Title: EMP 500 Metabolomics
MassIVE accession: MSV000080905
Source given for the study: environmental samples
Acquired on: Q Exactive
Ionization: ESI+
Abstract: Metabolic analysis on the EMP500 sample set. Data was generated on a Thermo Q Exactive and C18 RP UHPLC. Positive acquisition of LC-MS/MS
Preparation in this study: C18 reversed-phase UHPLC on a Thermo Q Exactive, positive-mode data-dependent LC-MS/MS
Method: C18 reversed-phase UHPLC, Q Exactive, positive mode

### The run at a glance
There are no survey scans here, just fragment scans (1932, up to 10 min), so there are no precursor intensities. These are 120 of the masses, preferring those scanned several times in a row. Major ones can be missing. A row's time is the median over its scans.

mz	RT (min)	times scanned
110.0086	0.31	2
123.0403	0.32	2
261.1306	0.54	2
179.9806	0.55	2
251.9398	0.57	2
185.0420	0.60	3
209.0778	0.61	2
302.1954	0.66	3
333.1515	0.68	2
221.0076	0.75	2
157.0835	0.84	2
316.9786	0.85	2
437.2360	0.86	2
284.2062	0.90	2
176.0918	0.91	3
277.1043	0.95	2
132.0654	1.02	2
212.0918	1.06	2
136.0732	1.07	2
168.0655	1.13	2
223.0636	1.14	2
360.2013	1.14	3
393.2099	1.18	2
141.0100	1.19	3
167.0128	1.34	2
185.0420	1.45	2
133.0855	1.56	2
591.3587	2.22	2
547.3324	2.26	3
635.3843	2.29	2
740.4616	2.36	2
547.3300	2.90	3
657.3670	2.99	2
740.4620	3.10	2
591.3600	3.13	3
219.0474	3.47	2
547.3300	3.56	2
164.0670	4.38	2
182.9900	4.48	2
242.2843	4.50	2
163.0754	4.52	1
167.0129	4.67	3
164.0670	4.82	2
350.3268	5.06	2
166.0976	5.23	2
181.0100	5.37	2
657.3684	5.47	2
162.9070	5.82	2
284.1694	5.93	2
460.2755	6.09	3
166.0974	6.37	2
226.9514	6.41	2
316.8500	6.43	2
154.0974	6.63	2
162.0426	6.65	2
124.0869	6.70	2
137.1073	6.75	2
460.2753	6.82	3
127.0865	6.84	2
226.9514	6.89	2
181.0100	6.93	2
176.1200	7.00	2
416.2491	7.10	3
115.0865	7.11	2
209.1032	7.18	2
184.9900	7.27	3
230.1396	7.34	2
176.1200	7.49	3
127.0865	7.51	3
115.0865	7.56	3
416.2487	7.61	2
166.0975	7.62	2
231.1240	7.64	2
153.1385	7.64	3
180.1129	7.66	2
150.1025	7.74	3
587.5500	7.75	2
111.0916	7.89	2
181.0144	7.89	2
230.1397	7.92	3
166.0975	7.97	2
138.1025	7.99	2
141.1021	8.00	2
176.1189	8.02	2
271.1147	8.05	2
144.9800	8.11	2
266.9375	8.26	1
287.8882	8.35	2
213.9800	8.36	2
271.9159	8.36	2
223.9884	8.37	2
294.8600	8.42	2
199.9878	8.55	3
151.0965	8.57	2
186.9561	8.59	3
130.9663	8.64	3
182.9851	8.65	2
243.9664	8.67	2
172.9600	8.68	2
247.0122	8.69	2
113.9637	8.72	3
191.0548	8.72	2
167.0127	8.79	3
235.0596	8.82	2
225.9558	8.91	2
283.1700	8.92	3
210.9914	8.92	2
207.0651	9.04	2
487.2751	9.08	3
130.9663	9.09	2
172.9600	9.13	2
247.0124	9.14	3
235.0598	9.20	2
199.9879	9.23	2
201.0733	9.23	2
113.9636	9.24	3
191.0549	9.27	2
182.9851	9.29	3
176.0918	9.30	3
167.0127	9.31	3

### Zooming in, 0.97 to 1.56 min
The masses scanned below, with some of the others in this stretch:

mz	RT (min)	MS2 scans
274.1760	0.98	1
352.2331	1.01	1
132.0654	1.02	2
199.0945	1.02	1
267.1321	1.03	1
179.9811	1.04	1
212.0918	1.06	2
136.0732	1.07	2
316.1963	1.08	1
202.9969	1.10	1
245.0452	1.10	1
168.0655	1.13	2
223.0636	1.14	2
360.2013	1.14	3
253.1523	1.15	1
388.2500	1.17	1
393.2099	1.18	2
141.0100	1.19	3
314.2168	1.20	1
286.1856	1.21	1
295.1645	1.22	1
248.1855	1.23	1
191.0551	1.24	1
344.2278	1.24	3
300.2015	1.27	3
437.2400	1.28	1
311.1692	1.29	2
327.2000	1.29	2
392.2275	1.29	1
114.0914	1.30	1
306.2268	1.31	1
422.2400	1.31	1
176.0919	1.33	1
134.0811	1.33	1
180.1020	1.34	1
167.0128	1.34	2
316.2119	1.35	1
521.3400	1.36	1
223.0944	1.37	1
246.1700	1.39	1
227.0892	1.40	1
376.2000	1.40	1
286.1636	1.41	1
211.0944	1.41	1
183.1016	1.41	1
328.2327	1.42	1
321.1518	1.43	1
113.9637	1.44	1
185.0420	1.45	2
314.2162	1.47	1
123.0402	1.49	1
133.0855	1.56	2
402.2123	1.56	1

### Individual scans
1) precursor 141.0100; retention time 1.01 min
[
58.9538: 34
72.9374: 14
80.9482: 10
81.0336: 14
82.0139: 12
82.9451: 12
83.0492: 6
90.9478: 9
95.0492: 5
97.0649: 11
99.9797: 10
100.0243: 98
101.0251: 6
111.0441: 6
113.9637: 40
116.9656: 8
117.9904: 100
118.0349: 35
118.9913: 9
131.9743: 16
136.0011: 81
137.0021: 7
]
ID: Small ions: 81.0336 C5H5O+. Formula: undetermined. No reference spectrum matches.

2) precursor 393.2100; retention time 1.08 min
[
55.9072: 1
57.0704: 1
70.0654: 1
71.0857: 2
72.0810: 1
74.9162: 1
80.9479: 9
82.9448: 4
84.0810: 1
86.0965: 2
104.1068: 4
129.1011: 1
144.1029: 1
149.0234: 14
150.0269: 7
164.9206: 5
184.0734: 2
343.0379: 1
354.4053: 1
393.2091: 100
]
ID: Small ions: 104.1068 C5H14NO+, 86.0965 C5H12N+, 84.0810 C5H10N+, 72.0810 C4H10N+, 71.0857 C5H11+, 70.0654 C4H8N+, 57.0704 C4H9+. Possible markers: 104.1068 (choline). Formula: undetermined. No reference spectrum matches.

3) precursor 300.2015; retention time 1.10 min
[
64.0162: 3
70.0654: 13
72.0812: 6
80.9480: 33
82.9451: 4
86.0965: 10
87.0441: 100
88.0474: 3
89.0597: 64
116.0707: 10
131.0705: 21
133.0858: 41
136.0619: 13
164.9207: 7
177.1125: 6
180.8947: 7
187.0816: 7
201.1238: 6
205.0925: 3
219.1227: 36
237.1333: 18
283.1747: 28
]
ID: Likely Hexaethylene glycol, OCCOCCOCCOCCOCCOCCO (C12H26O7, [M+NH4]+). (p = 0.78). Likely class: Organooxygen compounds.
Annotated peaks:
  283.1747 C12H27O7+ (loss of NH3)
  237.1333 C10H21O6+ (piece *OCCOCCOCCOCCOCCO)
  219.1227 C10H19O5+
  131.0705 C6H11O3+
  89.0597 C4H9O2+ (piece *CCOCCO)
  87.0441 C4H7O2+
Possible structures for C12H26O7 [M+NH4]+ (probability):
  Hexaethylene glycol, OCCOCCOCCOCCOCCOCCO 78%
  something else 22%

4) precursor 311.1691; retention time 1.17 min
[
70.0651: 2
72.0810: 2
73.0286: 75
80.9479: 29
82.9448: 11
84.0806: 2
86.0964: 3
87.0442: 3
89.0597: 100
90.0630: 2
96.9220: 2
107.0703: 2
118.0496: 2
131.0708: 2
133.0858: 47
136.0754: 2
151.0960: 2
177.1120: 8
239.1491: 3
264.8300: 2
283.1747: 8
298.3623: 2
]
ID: [M+H]+ of C13H26O8; a weak lead is O=COCCOCCOCCOCCOCCOCCO or something close to it. (p = 0.52).
Annotated peaks:
  283.1747 C12H27O7+ (loss of CO)
  177.1120 C8H17O4+ (loss of C5H10O4)
  89.0597 C4H9O2+
  73.0286 C3H5O2+
Possible structures for C13H26O8 [M+H]+ (probability):
  O=COCCOCCOCCOCCOCCOCCO 40%
  something else 60%

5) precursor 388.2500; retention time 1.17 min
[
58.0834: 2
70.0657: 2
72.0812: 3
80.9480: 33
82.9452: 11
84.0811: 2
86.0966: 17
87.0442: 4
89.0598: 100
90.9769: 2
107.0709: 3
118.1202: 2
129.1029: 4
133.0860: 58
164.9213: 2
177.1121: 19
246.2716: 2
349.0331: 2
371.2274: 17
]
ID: Small ions: 89.0598 C4H9O2+, 86.0966 C5H12N+. Possible markers: 89.0598 (polyethylene glycol unit), 86.0966 (leucine or isoleucine immonium). Formula: undetermined. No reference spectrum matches.

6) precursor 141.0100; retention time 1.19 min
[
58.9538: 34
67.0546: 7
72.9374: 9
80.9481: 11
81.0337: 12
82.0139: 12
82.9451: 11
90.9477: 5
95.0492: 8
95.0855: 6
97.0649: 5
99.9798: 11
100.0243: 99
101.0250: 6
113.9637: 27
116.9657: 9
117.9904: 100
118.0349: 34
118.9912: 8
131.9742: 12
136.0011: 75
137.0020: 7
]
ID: Small ions: 81.0337 C5H5O+. Formula: undetermined. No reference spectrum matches.

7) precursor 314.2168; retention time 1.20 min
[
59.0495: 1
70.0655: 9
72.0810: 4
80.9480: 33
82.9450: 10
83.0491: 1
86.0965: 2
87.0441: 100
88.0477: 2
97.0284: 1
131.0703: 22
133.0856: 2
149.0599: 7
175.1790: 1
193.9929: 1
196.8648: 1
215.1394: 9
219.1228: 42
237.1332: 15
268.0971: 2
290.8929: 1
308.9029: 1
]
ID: Tentative composition C13H32NO7+. This spectrum alone may not be enough to confirm it. (p = 0.55).
Annotated peaks:
  237.1332 C10H21O6+
  219.1228 C10H19O5+
  149.0599 C9H9O2+
  131.0703 C6H11O3+
  87.0441 C4H7O2+
Possible structures for C13H28O7 [M+NH4]+ (probability):
  OCCCOCCOCCOCCOCCOCCO 15%
  hexaethylene glycol monomethyl ether, COCCOCCOCCOCCOCCOCCO 14%
  CC(O)COCCOCCOCCOCCOCCO 3%
  something else 68%

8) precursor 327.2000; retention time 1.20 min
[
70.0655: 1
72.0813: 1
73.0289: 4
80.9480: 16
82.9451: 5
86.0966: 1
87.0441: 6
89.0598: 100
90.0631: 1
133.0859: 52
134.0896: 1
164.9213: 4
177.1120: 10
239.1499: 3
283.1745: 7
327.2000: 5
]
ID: Likely heptaethylene glycol, OCCOCCOCCOCCOCCOCCOCCO (C14H30O8, [M+H]+). (p = 0.73). Likely class: Organooxygen compounds.
Annotated peaks:
  327.2000 precursor
  283.1745 C12H27O7+ (loss of C2H4O)
  177.1120 C8H17O4+ (piece *CCOCCOCCOCCO)
  89.0598 C4H9O2+ (piece *CCOCCO)
  87.0441 C4H7O2+
  73.0289 C3H5O2+
Possible structures for C14H30O8 [M+H]+ (probability):
  heptaethylene glycol, OCCOCCOCCOCCOCCOCCOCCO 73%
  something else 27%

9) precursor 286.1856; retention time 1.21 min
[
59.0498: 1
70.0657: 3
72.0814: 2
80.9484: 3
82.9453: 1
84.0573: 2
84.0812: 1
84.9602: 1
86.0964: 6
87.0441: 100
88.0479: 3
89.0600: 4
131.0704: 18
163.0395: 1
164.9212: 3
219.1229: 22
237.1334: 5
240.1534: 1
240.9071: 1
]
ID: C11H28NO7+; most likely C11H24O7 as [M+NH4]+. No structure assigned. (p = 0.70).
Annotated peaks:
  237.1334 C10H21O6+
  219.1229 C10H19O5+
  131.0704 C6H11O3+
  87.0441 C4H7O2+
Possible structures for C11H24O7 [M+NH4]+ (probability):
  COC(O)COCCOCCOCCOCCO 15%
  something else 85%

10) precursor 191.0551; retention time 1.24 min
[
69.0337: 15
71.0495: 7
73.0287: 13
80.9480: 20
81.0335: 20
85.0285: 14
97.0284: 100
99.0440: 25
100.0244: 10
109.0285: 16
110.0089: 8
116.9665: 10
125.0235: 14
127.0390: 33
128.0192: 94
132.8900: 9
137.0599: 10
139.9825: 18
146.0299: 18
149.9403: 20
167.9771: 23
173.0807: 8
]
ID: Tentative composition C7H11O6+. (p = 0.56).
Annotated peaks:
  127.0390 C6H7O3+ (loss of CH2O2 + H2O)
  125.0235 C6H5O3+
  109.0285 C6H5O2+
  99.0440 C5H7O2+ (loss of C2H4O4)
  97.0284 C5H5O2+ (loss of C2H6O4)
  85.0285 C4H5O2+ (loss of C3H6O4)
  81.0335 C5H5O+ (loss of C2H6O5)
  73.0287 C3H5O2+ (loss of C4H6O4)
  71.0495 C4H7O+ (loss of C3H4O5)
  69.0337 C4H5O+ (loss of C3H6O5)

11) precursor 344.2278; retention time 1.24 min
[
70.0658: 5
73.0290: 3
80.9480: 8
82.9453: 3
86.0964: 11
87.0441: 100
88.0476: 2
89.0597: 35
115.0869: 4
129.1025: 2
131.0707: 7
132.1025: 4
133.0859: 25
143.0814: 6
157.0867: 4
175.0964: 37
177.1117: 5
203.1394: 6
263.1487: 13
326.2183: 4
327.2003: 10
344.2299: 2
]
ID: Likely heptaethylene glycol, OCCOCCOCCOCCOCCOCCOCCO (C14H30O8, [M+NH4]+). (p = 0.84). Likely class: Organooxygen compounds.
Annotated peaks:
  344.2299 precursor
  327.2003 C14H31O8+ (loss of NH3)
  263.1487 C12H23O6+
  177.1117 C8H17O4+ (piece *CCOCCOCCOCCO)
  175.0964 C8H15O4+
  131.0707 C6H11O3+
  89.0597 C4H9O2+ (piece *CCOCCO)
  87.0441 C4H7O2+
Possible structures for C14H30O8 [M+NH4]+ (probability):
  heptaethylene glycol, OCCOCCOCCOCCOCCOCCOCCO 84%
  something else 16%

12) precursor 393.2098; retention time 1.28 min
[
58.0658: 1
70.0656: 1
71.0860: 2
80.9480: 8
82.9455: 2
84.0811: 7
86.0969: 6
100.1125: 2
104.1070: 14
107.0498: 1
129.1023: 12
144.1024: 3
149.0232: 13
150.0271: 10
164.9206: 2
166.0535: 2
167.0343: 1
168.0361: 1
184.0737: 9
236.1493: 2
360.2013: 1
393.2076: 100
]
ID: Small ions: 144.1024 C7H14NO2+, 129.1023 C6H13N2O+, 107.0498 C7H7O+, 104.1070 C5H14NO+, 100.1125 C6H14N+, 86.0969 C5H12N+, 84.0811 C5H10N+, 71.0860 C5H11+, 70.0656 C4H8N+, 58.0658 C3H8N+. Possible markers: 104.1070 (choline), 84.0811 (lysine or pipecolate immonium). Formula: undetermined. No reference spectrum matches.

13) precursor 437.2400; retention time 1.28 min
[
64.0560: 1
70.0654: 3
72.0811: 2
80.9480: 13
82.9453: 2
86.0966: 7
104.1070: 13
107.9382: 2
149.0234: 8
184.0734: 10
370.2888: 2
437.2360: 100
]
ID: Small ions: 104.1070 C5H14NO+, 86.0966 C5H12N+, 72.0811 C4H10N+, 70.0654 C4H8N+. Possible markers: 104.1070 (choline), 70.0654 (proline immonium). Formula: undetermined. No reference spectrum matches.

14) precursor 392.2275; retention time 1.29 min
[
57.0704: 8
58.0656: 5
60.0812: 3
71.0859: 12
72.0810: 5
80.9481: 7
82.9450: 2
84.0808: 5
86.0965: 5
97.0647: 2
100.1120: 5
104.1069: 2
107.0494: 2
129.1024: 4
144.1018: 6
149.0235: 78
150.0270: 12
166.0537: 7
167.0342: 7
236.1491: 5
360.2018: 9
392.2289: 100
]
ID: Tentative composition C18H34NO8+. A better scan would help confirm this. (p = 0.79).
Annotated peaks:
  392.2289 precursor
  360.2018 C17H30NO7+ (loss of CH4O)
  236.1491 C10H22NO5+ (loss of C8H12O3)
  167.0342 C8H7O4+
  149.0235 C8H5O3+
  144.1018 C7H14NO2+
  100.1120 C6H14N+
  86.0965 C5H12N+
  84.0808 C5H10N+
  72.0810 C4H10N+
  71.0859 C5H11+
  58.0656 C3H8N+
  57.0704 C4H9+

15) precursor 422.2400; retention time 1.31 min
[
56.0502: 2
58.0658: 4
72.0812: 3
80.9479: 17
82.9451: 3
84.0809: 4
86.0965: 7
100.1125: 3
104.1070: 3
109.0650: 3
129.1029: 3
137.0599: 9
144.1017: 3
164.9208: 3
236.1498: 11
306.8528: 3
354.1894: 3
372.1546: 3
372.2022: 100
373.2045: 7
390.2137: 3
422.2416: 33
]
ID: Formula candidates: C19H36NO9+, score 0.52. Under C19H36NO9+: assigned product ions: 372.2022 C18H30NO7+, 236.1498 C10H22NO5+, 137.0599 C8H9O2+, 86.0965 C5H12N+, 58.0658 C3H8N+. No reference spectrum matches.

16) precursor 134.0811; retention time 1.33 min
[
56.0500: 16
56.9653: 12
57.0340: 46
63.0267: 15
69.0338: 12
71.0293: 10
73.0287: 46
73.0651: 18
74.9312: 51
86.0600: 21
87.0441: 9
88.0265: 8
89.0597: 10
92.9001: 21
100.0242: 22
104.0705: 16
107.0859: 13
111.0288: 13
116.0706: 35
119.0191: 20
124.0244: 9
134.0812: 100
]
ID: Ion formula C5H12NO3+; adduct and structure open.

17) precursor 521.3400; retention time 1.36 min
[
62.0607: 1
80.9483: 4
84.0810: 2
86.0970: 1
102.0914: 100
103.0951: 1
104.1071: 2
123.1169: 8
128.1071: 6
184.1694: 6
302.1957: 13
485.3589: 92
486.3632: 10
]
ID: Small ions: 128.1071 C7H14NO+, 123.1169 C9H15+, 102.0914 C5H12NO+. Formula: undetermined. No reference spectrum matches.

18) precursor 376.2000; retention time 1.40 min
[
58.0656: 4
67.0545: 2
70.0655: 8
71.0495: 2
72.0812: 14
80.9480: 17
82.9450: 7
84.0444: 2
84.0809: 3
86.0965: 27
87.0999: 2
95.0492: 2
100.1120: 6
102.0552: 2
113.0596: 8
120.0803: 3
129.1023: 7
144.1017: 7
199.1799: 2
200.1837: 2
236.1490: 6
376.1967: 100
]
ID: Small ions: 129.1023 C6H13N2O+, 120.0803 C8H10N+, 113.0596 C6H9O2+, 102.0552 C4H8NO2+, 100.1120 C6H14N+, 95.0492 C6H7O+, 86.0965 C5H12N+, 84.0809 C5H10N+, 84.0444 C4H6NO+, 72.0812 C4H10N+, 71.0495 C4H7O+, 70.0655 C4H8N+, 67.0545 C5H7+, 58.0656 C3H8N+. Possible markers: 86.0965 (leucine or isoleucine immonium), 70.0655 (proline immonium). Formula: undetermined. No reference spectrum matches.

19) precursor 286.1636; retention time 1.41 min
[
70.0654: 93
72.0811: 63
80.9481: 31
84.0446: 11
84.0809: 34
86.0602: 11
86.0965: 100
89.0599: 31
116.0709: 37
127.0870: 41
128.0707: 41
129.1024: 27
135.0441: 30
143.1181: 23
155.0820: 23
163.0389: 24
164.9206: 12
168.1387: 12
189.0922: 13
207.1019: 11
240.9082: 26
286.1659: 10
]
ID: Small ions: 168.1387 C10H18NO+, 143.1181 C7H15N2O+, 129.1024 C6H13N2O+, 128.0707 C6H10NO2+, 127.0870 C6H11N2O+, 116.0709 C5H10NO2+, 89.0599 C4H9O2+, 86.0965 C5H12N+, 86.0602 C4H8NO+, 84.0809 C5H10N+, 84.0446 C4H6NO+, 72.0811 C4H10N+, 70.0654 C4H8N+. Possible markers: 89.0599 (polyethylene glycol unit), 86.0965 (leucine or isoleucine immonium), 84.0809 (lysine or pipecolate immonium). Formula: undetermined. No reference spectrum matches.

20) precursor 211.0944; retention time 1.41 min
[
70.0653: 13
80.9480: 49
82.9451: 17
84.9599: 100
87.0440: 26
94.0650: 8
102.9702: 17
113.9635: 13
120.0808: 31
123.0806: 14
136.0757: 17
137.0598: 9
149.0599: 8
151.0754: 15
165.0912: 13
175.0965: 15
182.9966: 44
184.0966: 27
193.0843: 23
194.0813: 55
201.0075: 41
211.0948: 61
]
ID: Precursor loses H2O to 193.0843. Small ions: 136.0757 C8H10NO+, 120.0808 C8H10N+, 94.0650 C6H8N+, 87.0440 C4H7O2+, 70.0653 C4H8N+. Possible markers: 136.0757 (tyrosine immonium), 120.0808 (phenylalanine immonium). Formula: undetermined. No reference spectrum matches.

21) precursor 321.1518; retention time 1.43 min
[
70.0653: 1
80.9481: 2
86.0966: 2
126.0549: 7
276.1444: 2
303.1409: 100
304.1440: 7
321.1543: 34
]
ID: Tentative composition C12H26NaO8+. A better scan would help confirm this. (p = 0.83).
Annotated peaks:
  321.1543 precursor
  303.1409 C12H24NaO7+ (loss of H2O)

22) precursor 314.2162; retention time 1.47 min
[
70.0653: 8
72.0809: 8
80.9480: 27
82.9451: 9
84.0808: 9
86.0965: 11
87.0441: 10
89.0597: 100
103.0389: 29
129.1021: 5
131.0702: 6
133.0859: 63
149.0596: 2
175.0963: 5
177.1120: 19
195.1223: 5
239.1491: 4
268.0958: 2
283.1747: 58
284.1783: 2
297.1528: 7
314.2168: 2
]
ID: C13H32NO7+; most likely C13H28O7 as [M+NH4]+. No structure assigned. (p = 0.82).
Annotated peaks:
  314.2168 precursor
  283.1747 C12H27O7+ (loss of CH5N)
  239.1491 C10H23O6+ (loss of C3H9NO)
  195.1223 C8H19O5+ (loss of C5H13NO2)
  131.0702 C6H11O3+
  103.0389 C4H7O3+
  89.0597 C4H9O2+
  87.0441 C4H7O2+
Possible structures for C13H28O7 [M+NH4]+ (probability):
  hexaethylene glycol monomethyl ether, COCCOCCOCCOCCOCCOCCO 46%
  something else 54%

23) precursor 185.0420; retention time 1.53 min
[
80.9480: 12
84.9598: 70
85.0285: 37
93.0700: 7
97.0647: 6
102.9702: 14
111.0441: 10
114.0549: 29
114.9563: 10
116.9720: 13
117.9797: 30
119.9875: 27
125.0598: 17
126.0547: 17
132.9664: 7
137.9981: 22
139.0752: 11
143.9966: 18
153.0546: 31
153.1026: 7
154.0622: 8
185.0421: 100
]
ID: Tentative composition C6H10NaO5+. A better scan would help confirm this. Much of the strong signal is not assigned to this ion.

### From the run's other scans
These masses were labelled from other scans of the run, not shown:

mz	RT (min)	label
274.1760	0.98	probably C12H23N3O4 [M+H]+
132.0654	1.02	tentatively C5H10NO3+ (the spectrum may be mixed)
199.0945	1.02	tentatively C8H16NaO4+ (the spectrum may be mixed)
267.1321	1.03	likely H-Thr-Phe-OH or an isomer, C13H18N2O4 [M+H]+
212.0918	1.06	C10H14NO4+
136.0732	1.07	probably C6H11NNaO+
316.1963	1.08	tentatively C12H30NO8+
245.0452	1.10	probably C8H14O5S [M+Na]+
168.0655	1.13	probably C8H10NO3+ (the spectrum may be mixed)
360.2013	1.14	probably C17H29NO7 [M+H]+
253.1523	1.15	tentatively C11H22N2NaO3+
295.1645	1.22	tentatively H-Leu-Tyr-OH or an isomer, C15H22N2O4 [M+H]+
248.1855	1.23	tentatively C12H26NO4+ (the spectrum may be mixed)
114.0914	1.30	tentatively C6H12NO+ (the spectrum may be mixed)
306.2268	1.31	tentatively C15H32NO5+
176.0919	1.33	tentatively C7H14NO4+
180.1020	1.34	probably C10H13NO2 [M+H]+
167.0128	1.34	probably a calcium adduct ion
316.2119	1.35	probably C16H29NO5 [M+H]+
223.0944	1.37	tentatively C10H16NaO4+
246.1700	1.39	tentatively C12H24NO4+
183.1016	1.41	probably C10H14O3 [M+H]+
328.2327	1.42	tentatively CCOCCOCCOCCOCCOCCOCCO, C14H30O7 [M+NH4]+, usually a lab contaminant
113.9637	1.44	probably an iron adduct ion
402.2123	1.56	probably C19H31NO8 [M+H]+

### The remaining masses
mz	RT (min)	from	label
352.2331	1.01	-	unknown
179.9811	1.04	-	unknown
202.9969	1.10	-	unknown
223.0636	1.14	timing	probably [M+H]+ of the molecule that gives 245.0452 (C8H14O5S)
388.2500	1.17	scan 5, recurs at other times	unknown (perhaps background, or a peak's tail)
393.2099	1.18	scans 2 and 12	unknown
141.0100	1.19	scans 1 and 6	unknown
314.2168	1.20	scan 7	tentatively C13H32NO7+
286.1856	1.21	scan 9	probably C11H24O7 [M+NH4]+
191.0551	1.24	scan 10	tentatively C7H11O6+
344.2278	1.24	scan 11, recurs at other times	likely heptaethylene glycol, C14H30O8 [M+NH4]+, usually a lab contaminant (perhaps background, or a peak's tail)
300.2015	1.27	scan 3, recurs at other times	likely Hexaethylene glycol, C12H26O7 [M+NH4]+, usually a lab contaminant (perhaps background, or a peak's tail)
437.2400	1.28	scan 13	unknown
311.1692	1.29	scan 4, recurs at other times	tentatively O=COCCOCCOCCOCCOCCOCCO or an isomer, C13H26O8 [M+H]+, usually a lab contaminant (perhaps background, or a peak's tail)
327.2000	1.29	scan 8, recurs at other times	likely heptaethylene glycol, C14H30O8 [M+H]+, usually a lab contaminant (perhaps background, or a peak's tail)
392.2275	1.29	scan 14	tentatively C18H34NO8+
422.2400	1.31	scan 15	unknown
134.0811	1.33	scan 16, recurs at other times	probably C5H12NO3+ (perhaps background, or a peak's tail)
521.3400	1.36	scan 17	unknown
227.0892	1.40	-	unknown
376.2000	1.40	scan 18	unknown
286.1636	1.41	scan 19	unknown
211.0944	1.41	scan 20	unknown
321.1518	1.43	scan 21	tentatively C12H26NaO8+
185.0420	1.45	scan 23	tentatively C6H10NaO5+ (the spectrum may be mixed)
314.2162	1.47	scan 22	probably C13H28O7 [M+NH4]+
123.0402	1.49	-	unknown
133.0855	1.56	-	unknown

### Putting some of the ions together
- At 1.10 min, 2 masses probably come from one molecule, C8H14O5S: 245.0452 [M+Na]+ and 223.0636 [M+H]+.